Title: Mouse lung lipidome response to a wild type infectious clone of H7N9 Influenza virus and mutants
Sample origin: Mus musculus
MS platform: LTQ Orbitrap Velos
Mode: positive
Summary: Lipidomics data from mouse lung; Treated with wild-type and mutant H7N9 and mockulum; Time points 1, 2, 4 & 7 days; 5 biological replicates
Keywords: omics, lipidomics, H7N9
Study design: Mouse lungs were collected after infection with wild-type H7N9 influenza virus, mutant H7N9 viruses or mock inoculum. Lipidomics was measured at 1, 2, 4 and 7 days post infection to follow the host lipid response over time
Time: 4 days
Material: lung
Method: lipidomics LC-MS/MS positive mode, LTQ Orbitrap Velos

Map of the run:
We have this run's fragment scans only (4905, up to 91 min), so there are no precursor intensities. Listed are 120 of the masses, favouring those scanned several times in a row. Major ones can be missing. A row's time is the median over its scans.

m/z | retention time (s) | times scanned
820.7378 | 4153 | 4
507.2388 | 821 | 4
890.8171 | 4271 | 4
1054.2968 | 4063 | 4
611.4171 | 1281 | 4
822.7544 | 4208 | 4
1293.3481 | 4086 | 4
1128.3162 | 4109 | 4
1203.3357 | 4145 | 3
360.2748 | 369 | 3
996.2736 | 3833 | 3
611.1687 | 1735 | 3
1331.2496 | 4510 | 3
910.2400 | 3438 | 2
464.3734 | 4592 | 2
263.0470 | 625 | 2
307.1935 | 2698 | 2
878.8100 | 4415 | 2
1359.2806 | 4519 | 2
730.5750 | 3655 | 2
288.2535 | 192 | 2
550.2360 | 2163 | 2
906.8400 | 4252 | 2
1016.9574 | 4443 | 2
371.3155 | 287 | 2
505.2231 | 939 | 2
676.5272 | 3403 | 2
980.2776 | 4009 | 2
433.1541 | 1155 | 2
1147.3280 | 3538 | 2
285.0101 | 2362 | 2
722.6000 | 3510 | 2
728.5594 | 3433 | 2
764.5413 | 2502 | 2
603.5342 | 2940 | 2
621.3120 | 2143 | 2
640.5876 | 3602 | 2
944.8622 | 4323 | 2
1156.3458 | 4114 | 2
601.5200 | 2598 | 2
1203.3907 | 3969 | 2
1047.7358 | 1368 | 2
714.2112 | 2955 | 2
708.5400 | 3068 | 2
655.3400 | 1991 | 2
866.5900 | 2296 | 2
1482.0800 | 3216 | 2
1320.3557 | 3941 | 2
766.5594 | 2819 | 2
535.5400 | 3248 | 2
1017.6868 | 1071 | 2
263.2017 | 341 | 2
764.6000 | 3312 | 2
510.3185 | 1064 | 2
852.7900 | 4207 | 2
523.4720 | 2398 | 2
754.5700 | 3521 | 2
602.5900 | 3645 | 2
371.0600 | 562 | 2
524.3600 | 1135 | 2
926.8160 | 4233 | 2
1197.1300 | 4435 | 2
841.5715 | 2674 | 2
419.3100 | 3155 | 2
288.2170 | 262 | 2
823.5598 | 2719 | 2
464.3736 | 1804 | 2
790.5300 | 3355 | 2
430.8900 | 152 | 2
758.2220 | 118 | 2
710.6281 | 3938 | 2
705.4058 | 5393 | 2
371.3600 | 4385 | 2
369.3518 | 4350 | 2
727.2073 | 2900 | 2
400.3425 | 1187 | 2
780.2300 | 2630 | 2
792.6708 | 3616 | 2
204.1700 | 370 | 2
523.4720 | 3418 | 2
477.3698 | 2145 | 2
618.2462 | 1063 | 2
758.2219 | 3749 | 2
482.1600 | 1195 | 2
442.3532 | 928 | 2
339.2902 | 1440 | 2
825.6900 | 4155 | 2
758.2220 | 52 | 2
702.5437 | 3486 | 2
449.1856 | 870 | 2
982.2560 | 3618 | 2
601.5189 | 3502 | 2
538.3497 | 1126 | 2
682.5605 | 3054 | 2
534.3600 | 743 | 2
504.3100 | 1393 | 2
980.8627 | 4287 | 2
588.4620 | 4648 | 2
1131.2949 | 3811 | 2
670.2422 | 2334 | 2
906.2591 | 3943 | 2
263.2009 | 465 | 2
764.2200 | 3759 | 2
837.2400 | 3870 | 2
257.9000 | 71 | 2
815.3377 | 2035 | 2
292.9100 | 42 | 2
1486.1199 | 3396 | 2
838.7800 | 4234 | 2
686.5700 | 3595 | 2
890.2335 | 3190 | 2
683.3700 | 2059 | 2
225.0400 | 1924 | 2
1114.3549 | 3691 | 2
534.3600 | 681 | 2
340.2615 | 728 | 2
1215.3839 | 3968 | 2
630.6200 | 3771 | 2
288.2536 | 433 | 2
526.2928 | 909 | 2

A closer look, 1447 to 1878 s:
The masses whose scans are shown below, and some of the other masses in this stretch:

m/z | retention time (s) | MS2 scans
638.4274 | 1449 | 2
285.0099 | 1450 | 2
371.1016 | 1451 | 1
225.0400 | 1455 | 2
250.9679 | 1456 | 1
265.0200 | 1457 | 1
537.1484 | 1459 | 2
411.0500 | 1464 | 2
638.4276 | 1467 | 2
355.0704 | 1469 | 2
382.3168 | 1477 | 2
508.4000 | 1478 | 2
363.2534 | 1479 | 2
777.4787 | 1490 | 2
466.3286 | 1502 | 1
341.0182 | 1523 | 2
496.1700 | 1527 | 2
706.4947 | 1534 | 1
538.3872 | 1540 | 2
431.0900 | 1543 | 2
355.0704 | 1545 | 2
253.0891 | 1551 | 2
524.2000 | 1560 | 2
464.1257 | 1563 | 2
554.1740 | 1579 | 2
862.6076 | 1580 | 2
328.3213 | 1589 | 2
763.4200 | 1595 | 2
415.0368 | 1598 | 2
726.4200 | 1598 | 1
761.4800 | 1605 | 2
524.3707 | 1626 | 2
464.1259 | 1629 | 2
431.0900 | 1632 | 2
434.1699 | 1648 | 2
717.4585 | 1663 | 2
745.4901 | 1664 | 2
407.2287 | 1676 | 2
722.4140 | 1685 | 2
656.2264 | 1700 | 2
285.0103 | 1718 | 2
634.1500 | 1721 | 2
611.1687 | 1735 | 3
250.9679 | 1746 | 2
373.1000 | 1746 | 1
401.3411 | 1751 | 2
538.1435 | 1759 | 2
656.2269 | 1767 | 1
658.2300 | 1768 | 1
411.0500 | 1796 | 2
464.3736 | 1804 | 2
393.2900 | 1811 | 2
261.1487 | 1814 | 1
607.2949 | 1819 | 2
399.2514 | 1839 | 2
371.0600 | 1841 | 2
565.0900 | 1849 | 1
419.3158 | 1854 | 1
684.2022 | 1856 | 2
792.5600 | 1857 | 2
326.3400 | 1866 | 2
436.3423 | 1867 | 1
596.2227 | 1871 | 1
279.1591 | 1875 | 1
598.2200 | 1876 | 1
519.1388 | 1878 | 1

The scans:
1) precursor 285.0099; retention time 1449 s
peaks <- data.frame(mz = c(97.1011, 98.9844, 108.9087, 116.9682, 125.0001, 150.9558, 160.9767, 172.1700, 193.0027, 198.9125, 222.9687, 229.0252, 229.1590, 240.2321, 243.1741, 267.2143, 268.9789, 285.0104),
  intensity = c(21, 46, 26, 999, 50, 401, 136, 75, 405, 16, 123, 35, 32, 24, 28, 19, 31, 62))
Reads as inorganic or metal-containing ion. Estimated probability 0.80.

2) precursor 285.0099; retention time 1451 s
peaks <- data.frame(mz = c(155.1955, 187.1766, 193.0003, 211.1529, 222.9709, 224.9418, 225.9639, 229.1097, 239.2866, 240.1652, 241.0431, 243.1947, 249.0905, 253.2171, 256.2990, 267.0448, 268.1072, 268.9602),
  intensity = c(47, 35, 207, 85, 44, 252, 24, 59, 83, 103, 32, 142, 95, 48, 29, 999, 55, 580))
Reads as inorganic or metal-containing ion. This scan alone may not settle the call. Estimated probability 0.78.

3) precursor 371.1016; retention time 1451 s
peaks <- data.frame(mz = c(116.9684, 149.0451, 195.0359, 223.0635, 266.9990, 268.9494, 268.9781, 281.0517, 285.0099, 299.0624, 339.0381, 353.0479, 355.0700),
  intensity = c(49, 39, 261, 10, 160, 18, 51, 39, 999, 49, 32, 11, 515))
Reads as siloxane background ion. Estimated probability 0.95.

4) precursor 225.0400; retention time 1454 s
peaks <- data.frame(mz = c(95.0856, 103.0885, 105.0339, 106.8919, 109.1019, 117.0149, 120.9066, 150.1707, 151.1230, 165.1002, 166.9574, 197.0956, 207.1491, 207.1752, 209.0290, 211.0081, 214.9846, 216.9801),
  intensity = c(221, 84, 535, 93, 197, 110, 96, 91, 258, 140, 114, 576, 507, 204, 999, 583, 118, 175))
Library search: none. Formula: undetermined.

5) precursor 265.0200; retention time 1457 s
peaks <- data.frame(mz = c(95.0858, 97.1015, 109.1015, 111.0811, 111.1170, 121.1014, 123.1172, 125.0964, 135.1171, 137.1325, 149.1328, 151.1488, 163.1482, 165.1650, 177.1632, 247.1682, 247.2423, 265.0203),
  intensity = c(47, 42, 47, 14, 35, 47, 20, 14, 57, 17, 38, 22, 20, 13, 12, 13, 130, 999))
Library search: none. Formula: undetermined.

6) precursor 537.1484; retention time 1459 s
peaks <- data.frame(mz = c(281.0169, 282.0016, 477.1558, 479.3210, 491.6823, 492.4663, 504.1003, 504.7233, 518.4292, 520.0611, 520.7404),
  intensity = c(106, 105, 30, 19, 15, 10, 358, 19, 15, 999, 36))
Reads as siloxane background ion. This scan alone may not settle the call. Estimated probability 0.93.

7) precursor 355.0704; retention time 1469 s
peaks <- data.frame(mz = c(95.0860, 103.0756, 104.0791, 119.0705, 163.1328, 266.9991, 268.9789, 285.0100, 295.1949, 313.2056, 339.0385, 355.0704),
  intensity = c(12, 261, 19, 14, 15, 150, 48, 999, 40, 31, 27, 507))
Reads as siloxane background ion. Estimated probability 0.95.

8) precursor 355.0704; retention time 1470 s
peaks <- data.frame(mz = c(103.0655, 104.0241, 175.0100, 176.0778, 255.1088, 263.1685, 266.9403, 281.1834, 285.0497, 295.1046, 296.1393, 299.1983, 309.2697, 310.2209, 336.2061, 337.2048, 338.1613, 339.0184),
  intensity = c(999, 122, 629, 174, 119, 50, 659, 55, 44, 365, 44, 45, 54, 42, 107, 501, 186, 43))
Reads as siloxane background ion. This scan alone may not settle the call. Estimated probability 0.93.

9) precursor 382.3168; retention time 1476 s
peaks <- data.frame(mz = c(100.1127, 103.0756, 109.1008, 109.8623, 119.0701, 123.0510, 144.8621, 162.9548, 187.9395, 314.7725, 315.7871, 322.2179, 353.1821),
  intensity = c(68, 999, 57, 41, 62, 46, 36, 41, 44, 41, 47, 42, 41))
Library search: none. Formula: undetermined. Fragments with one fitting formula: 119.0701 C5H11O3+, 109.1008 C8H13+, 103.0756 C5H11O2+, 100.1127 C6H14N+.

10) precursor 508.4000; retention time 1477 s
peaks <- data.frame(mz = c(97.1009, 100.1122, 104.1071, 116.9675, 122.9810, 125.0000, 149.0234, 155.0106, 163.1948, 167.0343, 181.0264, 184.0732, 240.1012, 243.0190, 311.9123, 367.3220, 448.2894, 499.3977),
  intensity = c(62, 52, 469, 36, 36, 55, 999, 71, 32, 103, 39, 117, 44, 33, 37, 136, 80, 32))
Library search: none. Formula: undetermined. Fragments with one fitting formula: 104.1071 C5H14NO+, 100.1122 C6H14N+, 97.1009 C7H13+. Commonly read as 104.1071 (choline), though other structures fit.

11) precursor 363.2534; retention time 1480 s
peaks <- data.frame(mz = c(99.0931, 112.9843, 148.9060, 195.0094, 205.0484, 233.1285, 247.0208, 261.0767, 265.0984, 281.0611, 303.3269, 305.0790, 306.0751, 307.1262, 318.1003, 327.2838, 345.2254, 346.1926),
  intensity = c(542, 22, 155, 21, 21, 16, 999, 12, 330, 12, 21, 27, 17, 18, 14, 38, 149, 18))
The ion is C22H35O4+. This scan alone may not settle the call. Much of the strong signal is not assigned to this ion.

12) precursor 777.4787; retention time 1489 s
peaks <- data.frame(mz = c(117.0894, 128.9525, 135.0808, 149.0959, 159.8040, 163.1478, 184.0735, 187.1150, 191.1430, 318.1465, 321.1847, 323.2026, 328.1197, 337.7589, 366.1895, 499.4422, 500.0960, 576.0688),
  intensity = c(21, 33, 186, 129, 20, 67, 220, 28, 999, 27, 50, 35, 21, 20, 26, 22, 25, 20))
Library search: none. Formula: undetermined. Fragments with one fitting formula: 163.1478 C12H19+, 135.0808 C9H11O+.

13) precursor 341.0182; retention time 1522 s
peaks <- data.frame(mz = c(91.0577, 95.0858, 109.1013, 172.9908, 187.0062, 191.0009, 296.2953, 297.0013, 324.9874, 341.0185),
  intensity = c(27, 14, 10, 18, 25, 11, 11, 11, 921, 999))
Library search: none. Candidate ion formulas, none certain: C14H14ClN2O2S2+ 0.40.

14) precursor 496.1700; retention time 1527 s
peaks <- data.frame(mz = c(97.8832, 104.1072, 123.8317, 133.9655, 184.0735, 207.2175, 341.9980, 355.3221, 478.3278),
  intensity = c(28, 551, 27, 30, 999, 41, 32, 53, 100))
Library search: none. Candidate ion formulas, none certain: C26H27FN3O4S+ 0.12. Fragments with one fitting formula: 104.1072 C5H14NO+. Commonly read as 104.1072 (choline), though other structures fit.

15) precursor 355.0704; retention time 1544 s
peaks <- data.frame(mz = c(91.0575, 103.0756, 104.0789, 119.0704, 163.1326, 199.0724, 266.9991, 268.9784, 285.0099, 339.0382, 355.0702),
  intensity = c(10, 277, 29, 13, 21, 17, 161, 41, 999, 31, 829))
Reads as siloxane background ion. Estimated probability 0.95.

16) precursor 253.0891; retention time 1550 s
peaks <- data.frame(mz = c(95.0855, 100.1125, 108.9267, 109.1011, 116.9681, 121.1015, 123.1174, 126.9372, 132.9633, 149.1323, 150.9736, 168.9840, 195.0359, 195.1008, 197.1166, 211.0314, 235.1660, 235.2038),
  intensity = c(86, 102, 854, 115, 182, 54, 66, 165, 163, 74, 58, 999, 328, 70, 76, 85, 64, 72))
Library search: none. Formula: undetermined. Fragments with one fitting formula: 149.1323 C11H17+, 123.1174 C9H15+, 121.1015 C9H13+, 109.1011 C8H13+, 95.0855 C7H11+.

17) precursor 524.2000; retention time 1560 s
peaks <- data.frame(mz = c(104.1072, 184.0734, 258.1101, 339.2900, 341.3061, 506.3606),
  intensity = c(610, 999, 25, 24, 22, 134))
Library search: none. Candidate ion formulas, none certain: C22H40NO7P2S+ 0.71; C25H31N3NaO8+ 0.22. If right, neutral C22H39NO7P2S, [M+H]+. If C22H40NO7P2S+: assigned ions: 184.0734 C5H15NO4P+, 104.1072 C5H14NO+.

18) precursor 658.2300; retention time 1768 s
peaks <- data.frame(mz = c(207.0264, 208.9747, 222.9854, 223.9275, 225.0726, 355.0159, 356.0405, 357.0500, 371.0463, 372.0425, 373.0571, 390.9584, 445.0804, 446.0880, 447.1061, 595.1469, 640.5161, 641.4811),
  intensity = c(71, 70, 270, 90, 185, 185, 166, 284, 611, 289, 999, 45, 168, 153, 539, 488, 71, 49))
Tentative composition C31H38Cl2N7O5+. Estimated probability 0.59.
Assigned peaks:
- 225.0726 C7H9N6O3+
- 372.0425 C17H12Cl2N5O+
- 373.0571 C13H15Cl2N6O3+
- 445.0804 C16H19Cl2N6O5+

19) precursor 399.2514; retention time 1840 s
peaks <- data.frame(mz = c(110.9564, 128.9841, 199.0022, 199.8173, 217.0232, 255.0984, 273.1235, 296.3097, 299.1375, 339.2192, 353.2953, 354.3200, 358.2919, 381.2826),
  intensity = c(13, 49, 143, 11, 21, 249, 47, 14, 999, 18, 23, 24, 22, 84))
The ion is C18H40O7P+. This scan alone may not settle the call. Much of the strong signal is not assigned to this ion.

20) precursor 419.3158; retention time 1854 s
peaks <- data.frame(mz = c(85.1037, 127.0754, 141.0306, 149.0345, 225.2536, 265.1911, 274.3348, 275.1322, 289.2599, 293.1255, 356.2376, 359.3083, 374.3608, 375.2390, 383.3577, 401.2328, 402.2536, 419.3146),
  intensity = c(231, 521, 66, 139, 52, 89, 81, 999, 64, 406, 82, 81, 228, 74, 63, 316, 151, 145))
Tentative composition C26H43O4+. This scan alone may not settle the call. Much of the strong signal is not assigned to this ion.

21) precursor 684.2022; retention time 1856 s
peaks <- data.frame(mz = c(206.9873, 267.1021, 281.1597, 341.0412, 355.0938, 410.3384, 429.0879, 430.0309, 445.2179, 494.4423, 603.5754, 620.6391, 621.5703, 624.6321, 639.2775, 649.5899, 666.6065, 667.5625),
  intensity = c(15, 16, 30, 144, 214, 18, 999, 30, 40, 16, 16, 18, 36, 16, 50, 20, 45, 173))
Reads as siloxane background ion. Estimated probability 0.95.

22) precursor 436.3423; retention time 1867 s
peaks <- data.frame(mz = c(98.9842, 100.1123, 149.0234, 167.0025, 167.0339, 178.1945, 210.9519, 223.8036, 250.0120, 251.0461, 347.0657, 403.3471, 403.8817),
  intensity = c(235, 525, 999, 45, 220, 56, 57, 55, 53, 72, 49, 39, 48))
Tentative composition C26H46NO4+. Another ion of the same compound would help confirm this. Estimated probability 0.74.
Assigned peaks:
- 149.0234 C8H5O3+
- 167.0339 C8H7O4+

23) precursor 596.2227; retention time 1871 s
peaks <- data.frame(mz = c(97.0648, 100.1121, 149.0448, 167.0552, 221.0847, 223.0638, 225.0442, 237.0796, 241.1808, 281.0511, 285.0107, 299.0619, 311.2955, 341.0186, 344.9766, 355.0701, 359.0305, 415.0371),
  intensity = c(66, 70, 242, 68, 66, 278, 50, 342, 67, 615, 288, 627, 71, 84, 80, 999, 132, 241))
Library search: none. Formula: undetermined. Fragments with one fitting formula: 149.0448 C5H9O5+, 100.1121 C6H14N+, 97.0648 C6H9O+.

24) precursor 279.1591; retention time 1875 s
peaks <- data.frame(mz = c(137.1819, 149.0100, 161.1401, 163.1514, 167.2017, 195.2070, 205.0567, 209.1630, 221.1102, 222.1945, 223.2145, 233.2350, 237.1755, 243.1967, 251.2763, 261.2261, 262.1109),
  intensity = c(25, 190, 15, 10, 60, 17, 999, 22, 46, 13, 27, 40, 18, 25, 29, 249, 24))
The ion is C16H23O4+. This scan alone may not settle the call. Much of the strong signal is not assigned to this ion.

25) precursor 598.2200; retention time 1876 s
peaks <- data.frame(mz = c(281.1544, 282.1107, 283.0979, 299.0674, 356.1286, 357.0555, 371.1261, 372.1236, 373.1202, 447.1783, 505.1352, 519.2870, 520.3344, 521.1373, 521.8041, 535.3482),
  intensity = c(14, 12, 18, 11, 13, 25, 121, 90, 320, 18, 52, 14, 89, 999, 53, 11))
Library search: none. Candidate ion formulas, none certain: C31H37NO9P+ 0.10.

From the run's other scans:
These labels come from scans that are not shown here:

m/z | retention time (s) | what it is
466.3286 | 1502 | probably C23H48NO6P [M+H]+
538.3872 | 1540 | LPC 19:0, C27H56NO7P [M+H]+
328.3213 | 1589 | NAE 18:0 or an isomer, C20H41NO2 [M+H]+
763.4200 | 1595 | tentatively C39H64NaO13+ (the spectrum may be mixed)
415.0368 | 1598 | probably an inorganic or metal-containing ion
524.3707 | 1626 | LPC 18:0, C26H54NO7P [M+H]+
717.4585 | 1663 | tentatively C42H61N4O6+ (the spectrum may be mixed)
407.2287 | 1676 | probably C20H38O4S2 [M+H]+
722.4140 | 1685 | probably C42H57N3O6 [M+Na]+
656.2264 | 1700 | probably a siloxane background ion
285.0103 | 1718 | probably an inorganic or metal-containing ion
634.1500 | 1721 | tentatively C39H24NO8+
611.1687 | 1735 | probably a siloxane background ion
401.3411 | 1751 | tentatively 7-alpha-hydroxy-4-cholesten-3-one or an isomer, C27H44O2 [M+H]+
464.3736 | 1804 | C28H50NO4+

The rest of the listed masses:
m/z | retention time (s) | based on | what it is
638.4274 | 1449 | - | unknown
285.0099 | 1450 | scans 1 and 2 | probably an inorganic or metal-containing ion
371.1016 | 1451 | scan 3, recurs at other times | probably a siloxane background ion (perhaps background, or a peak's tail)
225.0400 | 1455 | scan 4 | unknown
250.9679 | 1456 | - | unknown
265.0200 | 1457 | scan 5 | unknown
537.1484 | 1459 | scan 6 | probably a siloxane background ion
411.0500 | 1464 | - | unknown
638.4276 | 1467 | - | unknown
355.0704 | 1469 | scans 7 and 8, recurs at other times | probably a siloxane background ion (perhaps background, or a peak's tail)
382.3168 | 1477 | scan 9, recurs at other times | unknown (perhaps background, or a peak's tail)
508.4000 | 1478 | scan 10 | unknown
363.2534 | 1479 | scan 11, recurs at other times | probably C22H35O4+ (the spectrum may be mixed) (perhaps background, or a peak's tail)
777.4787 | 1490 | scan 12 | unknown
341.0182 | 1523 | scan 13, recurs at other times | unknown (perhaps background, or a peak's tail)
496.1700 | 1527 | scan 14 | unknown
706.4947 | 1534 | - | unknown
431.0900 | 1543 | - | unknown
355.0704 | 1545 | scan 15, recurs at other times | probably a siloxane background ion (perhaps background, or a peak's tail)
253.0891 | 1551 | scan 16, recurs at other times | unknown (perhaps background, or a peak's tail)
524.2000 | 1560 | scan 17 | unknown
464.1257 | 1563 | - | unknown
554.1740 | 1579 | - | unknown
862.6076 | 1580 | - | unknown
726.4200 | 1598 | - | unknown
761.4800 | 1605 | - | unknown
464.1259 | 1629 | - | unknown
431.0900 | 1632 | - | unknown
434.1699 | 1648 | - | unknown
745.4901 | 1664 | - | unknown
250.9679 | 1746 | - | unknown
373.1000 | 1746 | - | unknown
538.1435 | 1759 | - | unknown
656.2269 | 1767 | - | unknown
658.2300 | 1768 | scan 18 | tentatively C31H38Cl2N7O5+
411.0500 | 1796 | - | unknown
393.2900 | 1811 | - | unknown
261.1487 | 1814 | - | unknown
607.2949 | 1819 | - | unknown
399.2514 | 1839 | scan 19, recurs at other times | probably C18H40O7P+ (the spectrum may be mixed) (perhaps background, or a peak's tail)
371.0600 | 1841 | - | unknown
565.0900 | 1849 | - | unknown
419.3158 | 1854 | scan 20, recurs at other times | tentatively C26H43O4+ (the spectrum may be mixed) (perhaps background, or a peak's tail)
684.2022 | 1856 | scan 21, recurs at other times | probably a siloxane background ion (perhaps background, or a peak's tail)
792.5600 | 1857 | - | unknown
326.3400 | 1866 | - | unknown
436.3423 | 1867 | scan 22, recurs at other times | tentatively C26H46NO4+ (perhaps background, or a peak's tail)
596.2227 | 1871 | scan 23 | unknown
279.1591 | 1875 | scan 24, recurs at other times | probably C16H23O4+ (the spectrum may be mixed) (perhaps background, or a peak's tail)
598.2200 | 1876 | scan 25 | unknown
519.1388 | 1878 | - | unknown